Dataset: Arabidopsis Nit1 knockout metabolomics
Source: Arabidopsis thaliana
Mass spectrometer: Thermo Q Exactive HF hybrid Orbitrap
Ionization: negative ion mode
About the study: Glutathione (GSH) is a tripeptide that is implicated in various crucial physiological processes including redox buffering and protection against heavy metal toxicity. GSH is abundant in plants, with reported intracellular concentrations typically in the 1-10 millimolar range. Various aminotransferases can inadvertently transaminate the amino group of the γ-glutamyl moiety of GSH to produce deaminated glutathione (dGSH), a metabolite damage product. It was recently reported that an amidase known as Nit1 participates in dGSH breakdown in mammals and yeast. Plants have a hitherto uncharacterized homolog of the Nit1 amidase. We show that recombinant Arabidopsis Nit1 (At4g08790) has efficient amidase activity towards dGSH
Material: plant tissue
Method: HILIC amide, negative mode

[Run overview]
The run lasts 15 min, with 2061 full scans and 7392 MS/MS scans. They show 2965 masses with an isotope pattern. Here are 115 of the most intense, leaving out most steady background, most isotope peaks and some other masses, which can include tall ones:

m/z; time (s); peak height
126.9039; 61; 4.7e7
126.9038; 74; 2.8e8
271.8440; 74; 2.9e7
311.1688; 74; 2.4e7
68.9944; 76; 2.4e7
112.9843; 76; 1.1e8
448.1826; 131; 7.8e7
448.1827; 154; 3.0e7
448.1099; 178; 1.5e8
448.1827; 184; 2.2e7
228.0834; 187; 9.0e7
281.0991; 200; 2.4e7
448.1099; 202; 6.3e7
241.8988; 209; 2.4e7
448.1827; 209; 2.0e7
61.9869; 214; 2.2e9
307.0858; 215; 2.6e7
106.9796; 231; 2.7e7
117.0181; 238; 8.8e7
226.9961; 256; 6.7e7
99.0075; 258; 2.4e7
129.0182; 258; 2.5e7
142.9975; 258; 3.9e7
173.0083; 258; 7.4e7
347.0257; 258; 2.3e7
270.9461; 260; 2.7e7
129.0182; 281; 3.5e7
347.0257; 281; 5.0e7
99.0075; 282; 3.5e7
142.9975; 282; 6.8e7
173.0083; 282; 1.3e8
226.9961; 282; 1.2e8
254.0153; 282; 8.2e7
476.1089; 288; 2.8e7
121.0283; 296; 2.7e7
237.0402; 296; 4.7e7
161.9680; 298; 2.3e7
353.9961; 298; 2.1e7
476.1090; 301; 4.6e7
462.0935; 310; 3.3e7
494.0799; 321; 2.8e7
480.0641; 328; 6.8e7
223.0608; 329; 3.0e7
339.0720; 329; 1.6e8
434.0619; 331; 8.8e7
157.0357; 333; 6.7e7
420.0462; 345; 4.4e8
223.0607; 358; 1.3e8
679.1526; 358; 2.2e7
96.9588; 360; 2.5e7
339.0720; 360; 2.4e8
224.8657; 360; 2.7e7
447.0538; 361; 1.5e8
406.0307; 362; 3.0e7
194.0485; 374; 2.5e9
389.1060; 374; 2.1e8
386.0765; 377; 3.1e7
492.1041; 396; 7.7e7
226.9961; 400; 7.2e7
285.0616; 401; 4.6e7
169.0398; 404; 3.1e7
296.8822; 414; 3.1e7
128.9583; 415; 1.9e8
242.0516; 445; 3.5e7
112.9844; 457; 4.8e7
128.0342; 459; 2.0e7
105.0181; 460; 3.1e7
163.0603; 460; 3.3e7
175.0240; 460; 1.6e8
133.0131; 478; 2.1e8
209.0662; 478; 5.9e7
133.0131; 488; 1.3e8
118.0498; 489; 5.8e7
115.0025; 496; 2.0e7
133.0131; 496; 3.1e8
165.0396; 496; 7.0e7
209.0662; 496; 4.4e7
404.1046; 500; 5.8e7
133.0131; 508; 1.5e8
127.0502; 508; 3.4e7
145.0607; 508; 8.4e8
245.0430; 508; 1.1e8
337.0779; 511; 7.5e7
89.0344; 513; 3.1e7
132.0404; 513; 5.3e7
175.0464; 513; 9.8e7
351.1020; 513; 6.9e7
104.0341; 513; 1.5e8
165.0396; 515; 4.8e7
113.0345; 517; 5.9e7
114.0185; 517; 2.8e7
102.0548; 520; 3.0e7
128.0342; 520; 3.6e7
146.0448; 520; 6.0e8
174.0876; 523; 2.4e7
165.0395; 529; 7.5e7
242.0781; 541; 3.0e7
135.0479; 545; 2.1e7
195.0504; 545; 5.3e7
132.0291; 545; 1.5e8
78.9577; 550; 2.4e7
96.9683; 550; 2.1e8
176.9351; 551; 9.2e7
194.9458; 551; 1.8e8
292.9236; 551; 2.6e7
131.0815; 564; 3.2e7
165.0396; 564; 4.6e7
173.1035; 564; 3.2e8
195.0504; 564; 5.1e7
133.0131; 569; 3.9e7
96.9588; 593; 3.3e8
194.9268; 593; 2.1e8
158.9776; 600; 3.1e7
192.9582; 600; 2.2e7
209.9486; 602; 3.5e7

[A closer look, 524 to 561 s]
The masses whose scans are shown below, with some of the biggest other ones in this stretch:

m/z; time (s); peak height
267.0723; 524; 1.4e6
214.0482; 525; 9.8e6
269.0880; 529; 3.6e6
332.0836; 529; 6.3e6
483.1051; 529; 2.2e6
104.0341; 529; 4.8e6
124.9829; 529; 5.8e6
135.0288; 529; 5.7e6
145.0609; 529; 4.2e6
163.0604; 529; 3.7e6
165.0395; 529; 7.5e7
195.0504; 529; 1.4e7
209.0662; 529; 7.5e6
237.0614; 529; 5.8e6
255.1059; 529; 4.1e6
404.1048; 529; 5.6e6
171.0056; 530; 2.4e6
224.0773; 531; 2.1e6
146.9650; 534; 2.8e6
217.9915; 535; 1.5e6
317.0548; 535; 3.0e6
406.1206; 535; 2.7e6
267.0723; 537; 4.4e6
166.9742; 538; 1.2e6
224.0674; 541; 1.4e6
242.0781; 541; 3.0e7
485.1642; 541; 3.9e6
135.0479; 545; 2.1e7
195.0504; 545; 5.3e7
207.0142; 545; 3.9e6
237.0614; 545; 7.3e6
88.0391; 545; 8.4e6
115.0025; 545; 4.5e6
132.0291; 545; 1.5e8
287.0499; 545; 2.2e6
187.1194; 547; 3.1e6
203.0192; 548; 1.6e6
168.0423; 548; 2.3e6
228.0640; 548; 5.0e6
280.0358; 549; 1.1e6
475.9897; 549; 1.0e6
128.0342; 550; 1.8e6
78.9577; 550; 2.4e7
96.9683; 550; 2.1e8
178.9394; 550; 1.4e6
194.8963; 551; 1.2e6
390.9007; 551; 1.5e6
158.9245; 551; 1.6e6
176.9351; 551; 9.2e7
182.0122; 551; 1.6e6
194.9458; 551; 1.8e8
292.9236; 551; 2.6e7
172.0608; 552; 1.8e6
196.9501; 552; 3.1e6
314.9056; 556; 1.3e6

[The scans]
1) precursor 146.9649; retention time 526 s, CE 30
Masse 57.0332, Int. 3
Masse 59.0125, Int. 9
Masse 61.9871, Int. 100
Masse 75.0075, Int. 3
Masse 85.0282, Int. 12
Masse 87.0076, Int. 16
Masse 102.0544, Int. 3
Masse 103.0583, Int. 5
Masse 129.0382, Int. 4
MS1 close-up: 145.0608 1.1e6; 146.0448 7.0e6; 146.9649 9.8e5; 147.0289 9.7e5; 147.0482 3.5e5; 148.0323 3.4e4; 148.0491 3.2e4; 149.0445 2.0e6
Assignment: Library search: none. No confident formula. The spectrum may be mixed.

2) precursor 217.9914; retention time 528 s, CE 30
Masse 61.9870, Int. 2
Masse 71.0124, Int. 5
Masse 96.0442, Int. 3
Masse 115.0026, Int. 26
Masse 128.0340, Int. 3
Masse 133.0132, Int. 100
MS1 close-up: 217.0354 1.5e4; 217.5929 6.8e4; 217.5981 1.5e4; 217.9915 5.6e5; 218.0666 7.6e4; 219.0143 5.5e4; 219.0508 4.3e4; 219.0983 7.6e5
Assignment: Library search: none. No confident formula. By mass alone: 115.0026 C4H3O4-.

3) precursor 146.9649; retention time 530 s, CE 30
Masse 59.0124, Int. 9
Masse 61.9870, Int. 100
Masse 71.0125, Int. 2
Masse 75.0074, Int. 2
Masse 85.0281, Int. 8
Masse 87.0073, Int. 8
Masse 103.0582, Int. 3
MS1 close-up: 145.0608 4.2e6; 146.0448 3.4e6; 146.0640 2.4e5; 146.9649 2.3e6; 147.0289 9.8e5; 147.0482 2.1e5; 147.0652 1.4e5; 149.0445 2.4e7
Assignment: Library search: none. No confident formula.

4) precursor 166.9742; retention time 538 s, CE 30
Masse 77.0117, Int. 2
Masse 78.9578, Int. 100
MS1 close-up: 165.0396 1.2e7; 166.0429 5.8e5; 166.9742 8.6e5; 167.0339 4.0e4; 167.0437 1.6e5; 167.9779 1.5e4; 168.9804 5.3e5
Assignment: C3H4O6P-; most likely C3H5O6P as [M-H]-. No structure assigned. This scan alone may not settle the call.
Fragment ions:
78.9578 = O3P- loss of C3H4O3
Chance of each structure for C3H5O6P [M-H]-:
13% Phosphoenolpyruvate, C=C(OP(=O)(O)O)C(=O)O
3% Phosphonopyruvate, O=C(O)C(=O)CP(=O)(O)O
3% phosphono 2-hydroxyprop-2-enoate, C=C(O)C(=O)OP(=O)(O)O
3% 3-phosphonooxyprop-2-enoic acid, O=C(O)C=COP(=O)(O)O
78% something else

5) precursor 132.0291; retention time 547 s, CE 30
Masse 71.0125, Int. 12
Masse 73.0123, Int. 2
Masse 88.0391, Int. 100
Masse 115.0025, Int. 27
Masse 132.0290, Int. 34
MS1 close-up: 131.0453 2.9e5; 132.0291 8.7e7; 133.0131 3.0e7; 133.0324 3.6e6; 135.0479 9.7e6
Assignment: [M-H]- of C4H7NO4; best candidate, uncertain: Aspartic acid, NC(CC(=O)O)C(=O)O. Likely class: Carboxylic acids and derivatives.
Fragment ions:
71.0125 = C3H3O2- loss of CH3NO2
88.0391 = C3H6NO2- loss of CO2
115.0025 = C4H3O4- loss of NH3
132.0290 = precursor
Chance of each structure for C4H7NO4 [M-H]-:
55% Aspartic acid, NC(CC(=O)O)C(=O)O
45% something else

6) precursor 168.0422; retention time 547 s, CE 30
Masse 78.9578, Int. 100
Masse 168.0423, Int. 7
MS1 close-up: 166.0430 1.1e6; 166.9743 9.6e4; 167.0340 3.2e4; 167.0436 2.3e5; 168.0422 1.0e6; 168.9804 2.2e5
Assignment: C4H11NO4P-; most likely C4H12NO4P as [M-H]-. No structure assigned. Likely class: Organic phosphoric acids and derivatives. This scan alone may not settle the call.
Fragment ions:
78.9578 = O3P- loss of C4H11NO
168.0423 = precursor
Chance of each structure for C4H12NO4P [M-H]-:
42% Demanyl phosphate, CN(C)CCOP(=O)(O)O
8% 2-(ethylamino)ethyl dihydrogen phosphate, CCNCCOP(=O)(O)O
3% (2-amino-2-methylpropyl) dihydrogen phosphate, CC(C)(N)COP(=O)(O)O
47% something else

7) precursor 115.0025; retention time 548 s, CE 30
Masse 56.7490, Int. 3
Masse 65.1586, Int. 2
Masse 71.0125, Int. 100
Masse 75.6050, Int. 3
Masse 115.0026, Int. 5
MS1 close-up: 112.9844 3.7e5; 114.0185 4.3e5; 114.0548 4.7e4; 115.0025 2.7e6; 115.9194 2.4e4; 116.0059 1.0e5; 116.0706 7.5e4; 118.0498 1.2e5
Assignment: C4H3O4-; most likely C4H4O4 as [M-H]-. No structure assigned. This scan alone may not settle the call.
Fragment ions:
71.0125 = C3H3O2- loss of CO2
115.0026 = precursor
Chance of each structure for C4H4O4 [M-H]-:
33% Fumaric acid, O=C(O)C=CC(=O)O
3% 3-hydroxy-4-oxobut-2-enoic acid, O=CC(O)=CC(=O)O
64% something else

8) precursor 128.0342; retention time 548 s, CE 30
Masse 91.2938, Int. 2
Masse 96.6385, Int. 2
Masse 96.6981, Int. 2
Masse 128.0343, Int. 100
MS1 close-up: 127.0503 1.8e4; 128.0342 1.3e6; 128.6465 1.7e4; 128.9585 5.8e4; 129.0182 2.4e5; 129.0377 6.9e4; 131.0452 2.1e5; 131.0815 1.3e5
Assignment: Tentative composition C5H6NO3-. This scan alone may not settle the call.

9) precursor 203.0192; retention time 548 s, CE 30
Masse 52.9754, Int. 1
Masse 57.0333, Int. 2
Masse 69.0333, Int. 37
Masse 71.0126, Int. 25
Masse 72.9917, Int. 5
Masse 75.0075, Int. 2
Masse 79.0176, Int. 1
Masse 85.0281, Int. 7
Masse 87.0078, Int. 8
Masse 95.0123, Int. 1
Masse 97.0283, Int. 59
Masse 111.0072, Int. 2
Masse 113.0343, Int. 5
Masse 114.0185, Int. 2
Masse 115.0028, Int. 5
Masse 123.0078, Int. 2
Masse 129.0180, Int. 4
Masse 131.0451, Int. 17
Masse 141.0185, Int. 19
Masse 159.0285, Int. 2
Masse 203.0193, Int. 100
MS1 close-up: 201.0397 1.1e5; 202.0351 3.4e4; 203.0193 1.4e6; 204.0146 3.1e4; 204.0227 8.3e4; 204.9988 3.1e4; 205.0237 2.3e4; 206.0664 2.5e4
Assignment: [M-H]- of C7H8O7; best candidate, uncertain: Daucic acid, O=C(O)C1=CC(O)C(O)C(C(=O)O)O1.
Fragment ions:
69.0333 = C4H5O- loss of C3H2O6
71.0126 = C3H3O2- loss of C4H4O5
72.9917 = C2HO3- loss of C5H6O4
85.0281 = C4H5O2- loss of C3H2O5
87.0078 = C3H3O3- loss of C4H4O4
97.0283 = C5H5O2- loss of C2H2O5
115.0028 = C4H3O4- loss of C3H4O3
129.0180 = C5H5O4- loss of C2H2O3
141.0185 = C6H5O4- loss of CH2O3
203.0193 = precursor
Chance of each structure for C7H8O7 [M-H]-:
61% Daucic acid, O=C(O)C1=CC(O)C(O)C(C(=O)O)O1
4% O=C(O)CC(O)C1OC(=O)C(O)=C1O
35% something else

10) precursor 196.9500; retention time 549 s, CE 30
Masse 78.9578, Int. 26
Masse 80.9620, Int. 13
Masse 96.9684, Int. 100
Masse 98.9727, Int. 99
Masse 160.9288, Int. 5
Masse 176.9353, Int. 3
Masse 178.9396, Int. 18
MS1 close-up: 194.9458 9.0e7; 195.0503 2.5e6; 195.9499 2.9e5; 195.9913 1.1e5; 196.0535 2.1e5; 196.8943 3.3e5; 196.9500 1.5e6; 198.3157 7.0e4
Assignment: Likely inorganic or metal-containing ion.

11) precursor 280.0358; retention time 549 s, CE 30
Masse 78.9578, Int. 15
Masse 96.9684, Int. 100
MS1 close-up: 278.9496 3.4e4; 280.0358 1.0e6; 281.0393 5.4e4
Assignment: Likely inorganic or metal-containing ion. This scan alone may not settle the call.

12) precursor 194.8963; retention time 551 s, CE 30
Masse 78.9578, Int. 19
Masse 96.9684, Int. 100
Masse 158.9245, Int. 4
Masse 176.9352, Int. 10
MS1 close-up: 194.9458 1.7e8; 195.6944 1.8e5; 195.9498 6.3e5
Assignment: Likely inorganic or metal-containing ion. The spectrum may be mixed.

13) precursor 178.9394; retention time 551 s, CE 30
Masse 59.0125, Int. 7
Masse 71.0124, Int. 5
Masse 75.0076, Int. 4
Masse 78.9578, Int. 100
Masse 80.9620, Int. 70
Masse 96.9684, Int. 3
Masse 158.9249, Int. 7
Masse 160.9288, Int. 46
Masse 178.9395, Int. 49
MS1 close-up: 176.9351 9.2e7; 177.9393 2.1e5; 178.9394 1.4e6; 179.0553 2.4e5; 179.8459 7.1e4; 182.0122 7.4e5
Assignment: Likely inorganic or metal-containing ion.

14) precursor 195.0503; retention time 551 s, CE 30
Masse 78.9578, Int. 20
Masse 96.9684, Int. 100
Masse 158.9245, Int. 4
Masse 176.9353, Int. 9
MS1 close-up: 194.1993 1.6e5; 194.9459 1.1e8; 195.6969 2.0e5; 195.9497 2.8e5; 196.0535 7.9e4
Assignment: Tentative composition C6H11O7-. Much of the strong signal is not assigned to this ion. The spectrum may be mixed.

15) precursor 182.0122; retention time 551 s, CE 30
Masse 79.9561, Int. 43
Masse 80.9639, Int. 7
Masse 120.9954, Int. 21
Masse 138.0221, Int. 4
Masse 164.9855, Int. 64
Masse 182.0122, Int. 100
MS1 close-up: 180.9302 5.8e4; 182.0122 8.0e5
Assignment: Likely inorganic or metal-containing ion.

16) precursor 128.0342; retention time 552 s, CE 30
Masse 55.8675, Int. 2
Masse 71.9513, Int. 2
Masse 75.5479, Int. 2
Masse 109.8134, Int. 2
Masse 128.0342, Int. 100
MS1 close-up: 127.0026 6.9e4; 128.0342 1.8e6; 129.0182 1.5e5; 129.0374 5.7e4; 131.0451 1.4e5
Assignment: The ion is C5H6NO3-. This scan alone may not settle the call.

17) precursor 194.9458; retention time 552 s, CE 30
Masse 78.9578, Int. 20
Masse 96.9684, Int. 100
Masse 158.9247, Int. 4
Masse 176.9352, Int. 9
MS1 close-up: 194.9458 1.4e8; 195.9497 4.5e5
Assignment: Likely inorganic or metal-containing ion.

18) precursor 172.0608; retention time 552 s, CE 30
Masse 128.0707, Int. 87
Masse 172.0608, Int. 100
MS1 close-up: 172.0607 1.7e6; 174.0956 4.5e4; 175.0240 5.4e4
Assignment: C7H10NO4-; most likely C7H11NO4 as [M-H]-. No structure assigned. This scan alone may not settle the call.
Fragment ions:
128.0707 = C6H10NO2- loss of CO2
172.0608 = precursor

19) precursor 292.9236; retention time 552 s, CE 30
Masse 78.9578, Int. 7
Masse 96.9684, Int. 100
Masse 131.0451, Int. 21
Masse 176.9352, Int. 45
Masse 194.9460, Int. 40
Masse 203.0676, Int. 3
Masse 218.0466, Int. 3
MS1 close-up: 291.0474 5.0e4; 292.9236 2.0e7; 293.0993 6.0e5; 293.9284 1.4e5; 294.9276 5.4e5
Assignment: Likely inorganic or metal-containing ion.

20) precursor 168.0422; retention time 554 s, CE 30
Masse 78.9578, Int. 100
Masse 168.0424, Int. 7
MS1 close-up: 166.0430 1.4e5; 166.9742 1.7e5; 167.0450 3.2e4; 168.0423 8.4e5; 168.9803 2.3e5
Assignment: C4H11NO4P-; most likely C4H12NO4P as [M-H]-. No structure assigned. This scan alone may not settle the call.
Fragment ions:
78.9578 = O3P- loss of C4H11NO
168.0424 = precursor
Chance of each structure for C4H12NO4P [M-H]-:
10% Demanyl phosphate, CN(C)CCOP(=O)(O)O
5% 3-aminobutan-2-yl dihydrogen phosphate, CC(N)C(C)OP(=O)(O)O
85% something else

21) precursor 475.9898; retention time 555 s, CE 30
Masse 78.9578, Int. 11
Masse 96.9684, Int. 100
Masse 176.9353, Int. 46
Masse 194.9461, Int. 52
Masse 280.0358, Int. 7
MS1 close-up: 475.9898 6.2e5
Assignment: Likely inorganic or metal-containing ion.

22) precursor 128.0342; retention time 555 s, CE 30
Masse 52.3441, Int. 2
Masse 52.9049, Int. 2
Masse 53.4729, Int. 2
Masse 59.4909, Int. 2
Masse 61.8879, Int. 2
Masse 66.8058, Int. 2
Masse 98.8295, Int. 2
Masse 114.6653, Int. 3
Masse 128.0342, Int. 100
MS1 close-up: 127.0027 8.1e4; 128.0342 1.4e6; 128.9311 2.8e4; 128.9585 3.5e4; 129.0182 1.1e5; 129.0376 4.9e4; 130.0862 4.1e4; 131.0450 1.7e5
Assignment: The ion is C5H6NO3-. This scan alone may not settle the call.

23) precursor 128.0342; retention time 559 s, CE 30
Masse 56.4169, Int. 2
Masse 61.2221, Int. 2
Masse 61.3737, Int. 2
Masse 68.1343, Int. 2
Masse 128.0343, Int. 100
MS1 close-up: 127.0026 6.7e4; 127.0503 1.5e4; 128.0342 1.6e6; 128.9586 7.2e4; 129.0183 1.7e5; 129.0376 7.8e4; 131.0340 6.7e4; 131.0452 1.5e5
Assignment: Tentative composition C5H6NO3-. This scan alone may not settle the call.

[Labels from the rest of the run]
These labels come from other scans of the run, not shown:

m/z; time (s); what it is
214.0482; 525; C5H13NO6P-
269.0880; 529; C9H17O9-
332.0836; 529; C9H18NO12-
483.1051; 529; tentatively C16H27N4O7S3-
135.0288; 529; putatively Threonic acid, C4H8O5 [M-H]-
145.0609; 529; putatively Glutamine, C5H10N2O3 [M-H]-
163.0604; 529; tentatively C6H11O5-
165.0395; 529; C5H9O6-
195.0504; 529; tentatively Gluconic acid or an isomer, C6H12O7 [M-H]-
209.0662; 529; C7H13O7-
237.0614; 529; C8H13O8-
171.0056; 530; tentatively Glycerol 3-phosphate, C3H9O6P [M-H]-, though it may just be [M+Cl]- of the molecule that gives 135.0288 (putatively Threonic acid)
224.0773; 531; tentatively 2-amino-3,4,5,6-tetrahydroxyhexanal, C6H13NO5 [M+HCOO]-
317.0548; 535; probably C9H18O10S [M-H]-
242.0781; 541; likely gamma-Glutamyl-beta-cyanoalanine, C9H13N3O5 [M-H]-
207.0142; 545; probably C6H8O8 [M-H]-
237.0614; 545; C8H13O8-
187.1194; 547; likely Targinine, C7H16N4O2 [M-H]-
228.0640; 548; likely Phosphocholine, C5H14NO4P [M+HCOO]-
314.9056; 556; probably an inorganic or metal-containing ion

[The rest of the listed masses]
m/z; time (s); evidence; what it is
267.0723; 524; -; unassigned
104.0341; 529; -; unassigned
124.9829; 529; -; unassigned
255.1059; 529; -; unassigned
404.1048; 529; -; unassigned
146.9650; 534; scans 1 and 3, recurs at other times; unassigned (perhaps background, or a peak's tail)
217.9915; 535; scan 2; unassigned
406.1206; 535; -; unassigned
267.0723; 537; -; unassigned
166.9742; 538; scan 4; probably C3H5O6P [M-H]-
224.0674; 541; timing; probably [M-H-H2O]- of the molecule that gives 242.0781 (likely gamma-Glutamyl-beta-cyanoalanine)
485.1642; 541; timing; probably [2M-H]- of the molecule that gives 242.0781 (likely gamma-Glutamyl-beta-cyanoalanine)
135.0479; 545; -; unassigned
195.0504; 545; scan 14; tentatively C6H11O7- (the spectrum may be mixed)
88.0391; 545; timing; probably an in-source fragment of the molecule that gives 132.0291 (tentatively Aspartic acid)
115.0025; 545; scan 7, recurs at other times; probably C4H4O4 [M-H]- (perhaps background, or a peak's tail)
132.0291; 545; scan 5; tentatively Aspartic acid, C4H7NO4 [M-H]-
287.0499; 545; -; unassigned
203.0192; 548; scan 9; tentatively Daucic acid, C7H8O7 [M-H]-
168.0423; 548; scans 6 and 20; probably C4H12NO4P [M-H]-
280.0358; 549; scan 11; probably an inorganic or metal-containing ion
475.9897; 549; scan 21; probably an inorganic or metal-containing ion
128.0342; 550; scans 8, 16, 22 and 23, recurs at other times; tentatively C5H6NO3- (perhaps background, or a peak's tail)
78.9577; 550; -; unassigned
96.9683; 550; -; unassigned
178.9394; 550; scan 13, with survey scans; probably an isotope peak of 176.9351
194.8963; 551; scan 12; probably an inorganic or metal-containing ion
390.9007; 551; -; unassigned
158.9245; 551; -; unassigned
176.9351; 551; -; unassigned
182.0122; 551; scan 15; probably an inorganic or metal-containing ion
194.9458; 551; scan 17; probably an inorganic or metal-containing ion
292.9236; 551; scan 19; probably an inorganic or metal-containing ion
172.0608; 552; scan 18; probably C7H11NO4 [M-H]-
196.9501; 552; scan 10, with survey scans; probably an isotope peak of 194.9458

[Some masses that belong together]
- At 541 s, 3 masses probably come from one molecule, likely gamma-Glutamyl-beta-cyanoalanine (C9H13N3O5): 242.0781 [M-H]-, 224.0674 [M-H-H2O]- and 485.1642 [2M-H]-.
- At 545 s, 2 masses probably come from one molecule, tentatively Aspartic acid (C4H7NO4): 132.0291 [M-H]- and 88.0391 fragment.